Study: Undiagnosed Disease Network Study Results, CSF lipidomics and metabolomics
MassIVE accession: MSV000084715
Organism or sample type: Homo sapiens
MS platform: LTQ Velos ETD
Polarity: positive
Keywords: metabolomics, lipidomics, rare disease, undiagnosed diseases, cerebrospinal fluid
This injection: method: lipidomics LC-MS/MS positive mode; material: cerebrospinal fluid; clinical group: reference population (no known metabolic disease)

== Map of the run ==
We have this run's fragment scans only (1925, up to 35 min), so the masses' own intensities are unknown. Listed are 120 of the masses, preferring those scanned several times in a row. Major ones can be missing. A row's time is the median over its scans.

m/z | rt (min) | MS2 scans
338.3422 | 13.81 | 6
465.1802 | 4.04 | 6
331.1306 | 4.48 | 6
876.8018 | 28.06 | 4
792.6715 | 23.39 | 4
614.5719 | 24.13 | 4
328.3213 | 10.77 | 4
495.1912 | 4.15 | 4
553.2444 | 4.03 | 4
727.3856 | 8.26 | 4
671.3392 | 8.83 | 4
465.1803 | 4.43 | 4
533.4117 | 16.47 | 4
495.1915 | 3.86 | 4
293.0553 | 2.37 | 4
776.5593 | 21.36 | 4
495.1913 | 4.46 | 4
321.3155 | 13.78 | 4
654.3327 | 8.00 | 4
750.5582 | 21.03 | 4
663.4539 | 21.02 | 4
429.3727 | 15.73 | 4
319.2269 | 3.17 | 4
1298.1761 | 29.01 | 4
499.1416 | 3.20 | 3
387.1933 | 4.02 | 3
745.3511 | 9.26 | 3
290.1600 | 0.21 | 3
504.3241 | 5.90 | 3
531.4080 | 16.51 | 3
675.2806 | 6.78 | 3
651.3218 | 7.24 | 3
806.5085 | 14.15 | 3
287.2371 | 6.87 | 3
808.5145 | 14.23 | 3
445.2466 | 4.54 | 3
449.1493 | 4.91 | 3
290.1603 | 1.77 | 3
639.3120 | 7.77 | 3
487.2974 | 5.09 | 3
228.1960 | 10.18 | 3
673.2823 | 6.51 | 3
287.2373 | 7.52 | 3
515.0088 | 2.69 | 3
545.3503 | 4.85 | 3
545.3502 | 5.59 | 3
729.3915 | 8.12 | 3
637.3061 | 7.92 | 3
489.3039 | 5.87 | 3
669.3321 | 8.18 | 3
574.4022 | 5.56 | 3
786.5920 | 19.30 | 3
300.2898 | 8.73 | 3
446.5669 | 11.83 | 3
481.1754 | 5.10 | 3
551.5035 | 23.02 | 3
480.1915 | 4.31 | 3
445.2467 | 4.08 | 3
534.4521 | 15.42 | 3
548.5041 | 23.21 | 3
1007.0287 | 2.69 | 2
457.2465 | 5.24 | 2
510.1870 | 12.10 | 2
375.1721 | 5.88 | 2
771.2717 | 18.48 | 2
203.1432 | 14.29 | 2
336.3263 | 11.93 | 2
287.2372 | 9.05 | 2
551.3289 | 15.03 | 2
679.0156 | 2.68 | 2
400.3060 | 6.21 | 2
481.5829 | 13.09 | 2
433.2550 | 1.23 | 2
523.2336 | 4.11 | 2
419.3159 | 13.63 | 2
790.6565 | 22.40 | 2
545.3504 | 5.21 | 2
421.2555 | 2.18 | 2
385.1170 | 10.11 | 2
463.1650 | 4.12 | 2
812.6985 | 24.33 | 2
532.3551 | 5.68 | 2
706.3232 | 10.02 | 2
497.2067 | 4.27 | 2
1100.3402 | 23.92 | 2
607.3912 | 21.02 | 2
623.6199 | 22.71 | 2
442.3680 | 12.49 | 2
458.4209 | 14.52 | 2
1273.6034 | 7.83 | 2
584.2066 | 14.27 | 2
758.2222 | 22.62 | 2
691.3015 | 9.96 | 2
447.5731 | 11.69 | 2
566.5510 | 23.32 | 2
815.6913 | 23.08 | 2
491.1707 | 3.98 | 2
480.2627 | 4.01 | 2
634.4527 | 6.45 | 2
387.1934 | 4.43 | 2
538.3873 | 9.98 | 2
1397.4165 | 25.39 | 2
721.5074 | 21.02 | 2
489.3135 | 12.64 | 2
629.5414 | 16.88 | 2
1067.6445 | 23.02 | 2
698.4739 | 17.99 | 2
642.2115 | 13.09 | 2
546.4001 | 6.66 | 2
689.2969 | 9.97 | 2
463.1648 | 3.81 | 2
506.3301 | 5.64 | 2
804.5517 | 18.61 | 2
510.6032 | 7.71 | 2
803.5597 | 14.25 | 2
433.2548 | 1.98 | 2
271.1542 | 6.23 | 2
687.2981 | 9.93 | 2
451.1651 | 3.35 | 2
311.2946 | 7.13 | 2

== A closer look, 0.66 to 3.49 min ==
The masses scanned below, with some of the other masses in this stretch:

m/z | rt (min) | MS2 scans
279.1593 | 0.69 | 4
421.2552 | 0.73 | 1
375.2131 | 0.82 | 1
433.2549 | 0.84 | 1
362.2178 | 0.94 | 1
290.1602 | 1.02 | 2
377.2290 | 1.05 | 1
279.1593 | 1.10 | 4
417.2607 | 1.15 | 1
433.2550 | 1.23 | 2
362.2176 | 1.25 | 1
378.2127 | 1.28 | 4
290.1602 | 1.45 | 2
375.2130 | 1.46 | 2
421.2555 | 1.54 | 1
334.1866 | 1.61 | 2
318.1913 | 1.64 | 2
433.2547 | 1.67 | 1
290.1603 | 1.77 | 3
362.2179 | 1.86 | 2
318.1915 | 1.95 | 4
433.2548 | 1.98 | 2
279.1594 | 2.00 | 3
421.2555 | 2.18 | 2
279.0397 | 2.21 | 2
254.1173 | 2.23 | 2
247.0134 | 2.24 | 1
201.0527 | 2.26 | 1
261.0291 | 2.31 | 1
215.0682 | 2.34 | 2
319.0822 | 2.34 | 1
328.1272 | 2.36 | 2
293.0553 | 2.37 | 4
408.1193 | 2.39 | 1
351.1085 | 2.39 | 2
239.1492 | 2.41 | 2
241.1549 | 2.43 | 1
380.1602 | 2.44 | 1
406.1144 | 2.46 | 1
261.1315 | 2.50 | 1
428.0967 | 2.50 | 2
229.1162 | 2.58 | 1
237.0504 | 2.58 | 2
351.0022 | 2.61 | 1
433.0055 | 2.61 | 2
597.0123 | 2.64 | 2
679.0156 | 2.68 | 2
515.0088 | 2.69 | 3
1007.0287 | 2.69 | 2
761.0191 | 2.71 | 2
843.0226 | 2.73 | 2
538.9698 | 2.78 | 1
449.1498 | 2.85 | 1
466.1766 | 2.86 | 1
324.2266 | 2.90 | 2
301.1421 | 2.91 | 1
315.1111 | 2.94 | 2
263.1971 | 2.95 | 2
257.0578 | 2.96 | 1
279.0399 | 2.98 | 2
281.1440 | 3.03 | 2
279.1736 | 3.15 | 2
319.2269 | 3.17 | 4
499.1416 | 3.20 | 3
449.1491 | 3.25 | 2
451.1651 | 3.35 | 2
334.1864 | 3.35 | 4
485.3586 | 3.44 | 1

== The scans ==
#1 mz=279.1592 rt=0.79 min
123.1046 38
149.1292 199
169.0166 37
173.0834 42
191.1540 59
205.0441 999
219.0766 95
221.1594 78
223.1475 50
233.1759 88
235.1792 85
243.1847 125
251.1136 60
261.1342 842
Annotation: The ion is C16H23O4+. A better scan would help confirm this. Much of the strong signal is not assigned to this ion.

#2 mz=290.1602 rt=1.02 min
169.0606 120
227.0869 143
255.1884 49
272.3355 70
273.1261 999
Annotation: The ion is C13H24NO6+. A better scan would help confirm this. Much of the strong signal is not assigned to this ion.

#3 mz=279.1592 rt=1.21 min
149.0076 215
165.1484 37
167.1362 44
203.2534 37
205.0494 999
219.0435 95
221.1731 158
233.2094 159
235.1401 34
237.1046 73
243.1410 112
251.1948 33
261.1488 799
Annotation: Ion C16H23O4+, likely [M+H]+ of C16H22O4; structure open. Much of the strong signal is not assigned to this ion.

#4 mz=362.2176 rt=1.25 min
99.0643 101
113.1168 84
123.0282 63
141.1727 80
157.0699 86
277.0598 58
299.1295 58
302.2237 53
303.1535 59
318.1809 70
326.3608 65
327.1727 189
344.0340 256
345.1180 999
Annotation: The ion is C17H32NO7+. A better scan would help confirm this. Much of the strong signal is not assigned to this ion.

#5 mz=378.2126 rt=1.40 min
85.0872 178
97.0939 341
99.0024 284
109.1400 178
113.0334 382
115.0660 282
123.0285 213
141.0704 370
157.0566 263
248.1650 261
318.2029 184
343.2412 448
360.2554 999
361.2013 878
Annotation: Best ion formula, uncertain: C17H32NO8+. A better scan would help confirm this.

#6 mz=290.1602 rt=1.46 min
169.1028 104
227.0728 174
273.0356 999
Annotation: Best ion formula, uncertain: C13H24NO6+. A better scan would help confirm this. Much of the strong signal is not assigned to this ion.

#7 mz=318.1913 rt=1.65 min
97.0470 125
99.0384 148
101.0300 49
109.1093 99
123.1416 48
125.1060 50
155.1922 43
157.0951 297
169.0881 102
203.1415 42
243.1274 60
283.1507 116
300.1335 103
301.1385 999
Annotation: The ion is C15H28NO6+. A better scan would help confirm this. Much of the strong signal is not assigned to this ion.

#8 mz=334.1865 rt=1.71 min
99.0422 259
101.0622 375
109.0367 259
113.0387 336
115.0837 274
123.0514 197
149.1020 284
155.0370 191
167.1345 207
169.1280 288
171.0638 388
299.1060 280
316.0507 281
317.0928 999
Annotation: Small ions: 113.0387 C9H5+.

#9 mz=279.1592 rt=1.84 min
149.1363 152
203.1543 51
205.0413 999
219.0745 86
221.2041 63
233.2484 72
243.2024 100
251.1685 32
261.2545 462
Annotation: The ion is C16H23O4+. A better scan would help confirm this. Much of the strong signal is not assigned to this ion.

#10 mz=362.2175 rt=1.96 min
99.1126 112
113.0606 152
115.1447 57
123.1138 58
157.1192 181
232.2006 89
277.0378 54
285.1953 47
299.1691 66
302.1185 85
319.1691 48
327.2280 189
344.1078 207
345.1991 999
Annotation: The ion is C17H32NO7+. A better scan would help confirm this. Much of the strong signal is not assigned to this ion.

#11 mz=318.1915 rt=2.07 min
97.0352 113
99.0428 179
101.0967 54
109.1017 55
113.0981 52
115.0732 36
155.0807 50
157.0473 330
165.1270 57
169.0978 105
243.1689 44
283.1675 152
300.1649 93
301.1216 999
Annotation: The ion is C15H28NO6+. A better scan would help confirm this. Much of the strong signal is not assigned to this ion.

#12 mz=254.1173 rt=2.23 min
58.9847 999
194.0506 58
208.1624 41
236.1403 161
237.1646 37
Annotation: Best ion formula, uncertain: C16H16NO2+. A better scan would help confirm this. Much of the strong signal is not assigned to this ion.

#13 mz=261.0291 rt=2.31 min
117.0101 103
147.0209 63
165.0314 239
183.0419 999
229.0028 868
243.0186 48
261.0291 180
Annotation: Reads as metal adduct ion.

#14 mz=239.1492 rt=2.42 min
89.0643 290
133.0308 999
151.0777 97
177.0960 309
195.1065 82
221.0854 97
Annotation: The ion is C10H23O6+. A better scan would help confirm this. Much of the strong signal is not assigned to this ion.

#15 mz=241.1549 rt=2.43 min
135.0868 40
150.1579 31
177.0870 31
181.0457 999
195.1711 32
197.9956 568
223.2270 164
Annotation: Best ion formula, uncertain: C12H21N2O3+. A better scan would help confirm this. Much of the strong signal is not assigned to this ion.

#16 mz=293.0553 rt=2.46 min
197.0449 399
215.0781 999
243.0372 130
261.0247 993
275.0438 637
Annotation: Best ion formula, uncertain: C7H19O8P2+. This ion alone may not settle the call.

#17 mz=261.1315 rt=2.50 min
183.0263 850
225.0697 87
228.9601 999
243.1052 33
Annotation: Best ion formula, uncertain: C10H22NaO6+. This ion alone may not settle the call. Much of the strong signal is not assigned to this ion.

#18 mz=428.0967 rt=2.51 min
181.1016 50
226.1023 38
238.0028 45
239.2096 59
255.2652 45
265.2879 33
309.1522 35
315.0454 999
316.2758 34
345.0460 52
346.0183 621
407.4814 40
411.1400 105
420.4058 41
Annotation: No annotation.

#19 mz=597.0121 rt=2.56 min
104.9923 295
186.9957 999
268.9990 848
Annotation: Probably not a sample metabolite as such: salt cluster ion, C14H21O14Na8+.

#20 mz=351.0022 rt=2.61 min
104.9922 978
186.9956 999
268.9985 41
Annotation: Probably not a sample metabolite as such: salt cluster ion, C8H12O8Na5+.

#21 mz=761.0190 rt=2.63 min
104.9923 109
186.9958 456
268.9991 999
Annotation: Probably not a sample metabolite as such: salt cluster ion, C18H27O18Na10+.

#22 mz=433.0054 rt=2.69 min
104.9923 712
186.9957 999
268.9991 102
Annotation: Probably not a sample metabolite as such: salt cluster ion, C10H15O10Na6+.

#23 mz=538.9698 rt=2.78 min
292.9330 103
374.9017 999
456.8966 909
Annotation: Reads as inorganic or metal-containing ion. A better scan would help confirm this.

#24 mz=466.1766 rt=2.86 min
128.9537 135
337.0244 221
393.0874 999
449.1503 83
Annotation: Ranked ion formulas (unconfirmed): C28H24N3O4+, score 0.86. Under C28H24N3O4+: peaks explained: 449.1503 C28H21N2O4+, 393.0874 C24H13N2O4+.

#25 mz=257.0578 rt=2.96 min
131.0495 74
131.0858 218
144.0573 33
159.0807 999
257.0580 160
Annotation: Losses from the precursor: H3PO4 to 159.0807. Small ions: 131.0858 C10H11+. Ranked ion formulas (unconfirmed): C11H14O5P+, score 0.49; C12H14ClO4+, score 0.35; C13H14KO3+, score 0.10.

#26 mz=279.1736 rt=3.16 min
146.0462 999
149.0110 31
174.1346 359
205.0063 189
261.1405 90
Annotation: No confident match or formula.

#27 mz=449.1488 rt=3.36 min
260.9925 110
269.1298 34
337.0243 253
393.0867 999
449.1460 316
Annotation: Losses from the precursor: C4H8 to 393.0867. Ranked ion formulas (unconfirmed): C19H31O8P2+, score 0.38; C24H27NaO5P+, score 0.17.

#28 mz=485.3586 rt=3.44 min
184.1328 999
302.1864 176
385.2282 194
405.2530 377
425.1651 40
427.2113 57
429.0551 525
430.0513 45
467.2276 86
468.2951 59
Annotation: Best ion formula, uncertain: C26H49N2O6+. A better scan would help confirm this.

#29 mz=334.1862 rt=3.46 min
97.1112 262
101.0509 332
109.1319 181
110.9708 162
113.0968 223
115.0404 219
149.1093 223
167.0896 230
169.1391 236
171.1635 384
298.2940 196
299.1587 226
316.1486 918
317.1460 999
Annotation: The ion is C15H28NO7+. A better scan would help confirm this.

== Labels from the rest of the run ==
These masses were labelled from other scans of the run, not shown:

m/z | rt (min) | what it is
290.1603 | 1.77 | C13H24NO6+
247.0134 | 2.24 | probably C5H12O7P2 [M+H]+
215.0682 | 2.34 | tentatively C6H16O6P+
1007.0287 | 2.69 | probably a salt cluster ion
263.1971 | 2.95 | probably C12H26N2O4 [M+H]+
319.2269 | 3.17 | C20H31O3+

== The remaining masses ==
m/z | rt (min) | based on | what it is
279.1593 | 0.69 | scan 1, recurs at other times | probably C16H23O4+ (the spectrum may be mixed) (perhaps background, or a peak's tail)
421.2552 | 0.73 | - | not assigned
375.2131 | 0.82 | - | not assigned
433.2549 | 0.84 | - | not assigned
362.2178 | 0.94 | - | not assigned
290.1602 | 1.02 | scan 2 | probably C13H24NO6+ (the spectrum may be mixed)
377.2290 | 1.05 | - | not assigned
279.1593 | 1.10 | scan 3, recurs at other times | probably C16H22O4 [M+H]+ (the spectrum may be mixed) (perhaps background, or a peak's tail)
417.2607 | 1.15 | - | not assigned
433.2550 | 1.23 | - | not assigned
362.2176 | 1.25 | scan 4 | probably C17H32NO7+ (the spectrum may be mixed)
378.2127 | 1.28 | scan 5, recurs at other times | tentatively C17H32NO8+ (perhaps background, or a peak's tail)
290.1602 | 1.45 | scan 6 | tentatively C13H24NO6+ (the spectrum may be mixed)
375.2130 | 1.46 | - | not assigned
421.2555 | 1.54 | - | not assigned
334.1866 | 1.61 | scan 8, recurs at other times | not assigned (perhaps background, or a peak's tail)
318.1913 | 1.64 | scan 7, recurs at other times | probably C15H28NO6+ (the spectrum may be mixed) (perhaps background, or a peak's tail)
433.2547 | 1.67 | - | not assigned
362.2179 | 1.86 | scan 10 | probably C17H32NO7+ (the spectrum may be mixed)
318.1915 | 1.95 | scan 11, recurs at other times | probably C15H28NO6+ (the spectrum may be mixed) (perhaps background, or a peak's tail)
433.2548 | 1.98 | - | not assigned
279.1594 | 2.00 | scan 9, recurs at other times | probably C16H23O4+ (the spectrum may be mixed) (perhaps background, or a peak's tail)
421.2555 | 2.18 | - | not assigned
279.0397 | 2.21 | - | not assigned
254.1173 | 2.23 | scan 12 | tentatively C16H16NO2+ (the spectrum may be mixed)
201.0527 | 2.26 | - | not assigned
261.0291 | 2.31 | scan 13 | probably a metal adduct ion
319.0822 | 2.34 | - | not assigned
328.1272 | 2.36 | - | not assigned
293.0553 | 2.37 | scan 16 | tentatively C7H19O8P2+
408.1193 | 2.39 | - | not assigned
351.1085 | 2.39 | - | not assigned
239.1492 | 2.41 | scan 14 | probably C10H23O6+ (the spectrum may be mixed)
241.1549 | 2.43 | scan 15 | tentatively C12H21N2O3+ (the spectrum may be mixed)
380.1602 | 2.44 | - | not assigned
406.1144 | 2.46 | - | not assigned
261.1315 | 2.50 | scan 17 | tentatively C10H22NaO6+ (the spectrum may be mixed)
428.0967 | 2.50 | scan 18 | not assigned
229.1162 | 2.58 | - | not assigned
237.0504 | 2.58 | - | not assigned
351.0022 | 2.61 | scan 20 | probably a salt cluster ion
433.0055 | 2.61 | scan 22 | probably a salt cluster ion
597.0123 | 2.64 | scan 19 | probably a salt cluster ion
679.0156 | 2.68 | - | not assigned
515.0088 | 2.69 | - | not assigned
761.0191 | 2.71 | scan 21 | probably a salt cluster ion
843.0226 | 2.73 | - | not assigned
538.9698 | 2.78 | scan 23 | probably an inorganic or metal-containing ion
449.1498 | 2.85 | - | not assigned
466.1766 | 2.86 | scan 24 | not assigned
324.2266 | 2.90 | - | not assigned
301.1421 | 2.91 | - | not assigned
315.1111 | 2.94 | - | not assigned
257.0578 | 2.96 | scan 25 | not assigned
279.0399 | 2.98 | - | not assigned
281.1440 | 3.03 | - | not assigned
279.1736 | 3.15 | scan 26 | not assigned
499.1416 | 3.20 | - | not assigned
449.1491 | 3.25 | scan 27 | not assigned
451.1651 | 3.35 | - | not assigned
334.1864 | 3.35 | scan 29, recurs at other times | probably C15H28NO7+ (perhaps background, or a peak's tail)
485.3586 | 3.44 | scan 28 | tentatively C26H49N2O6+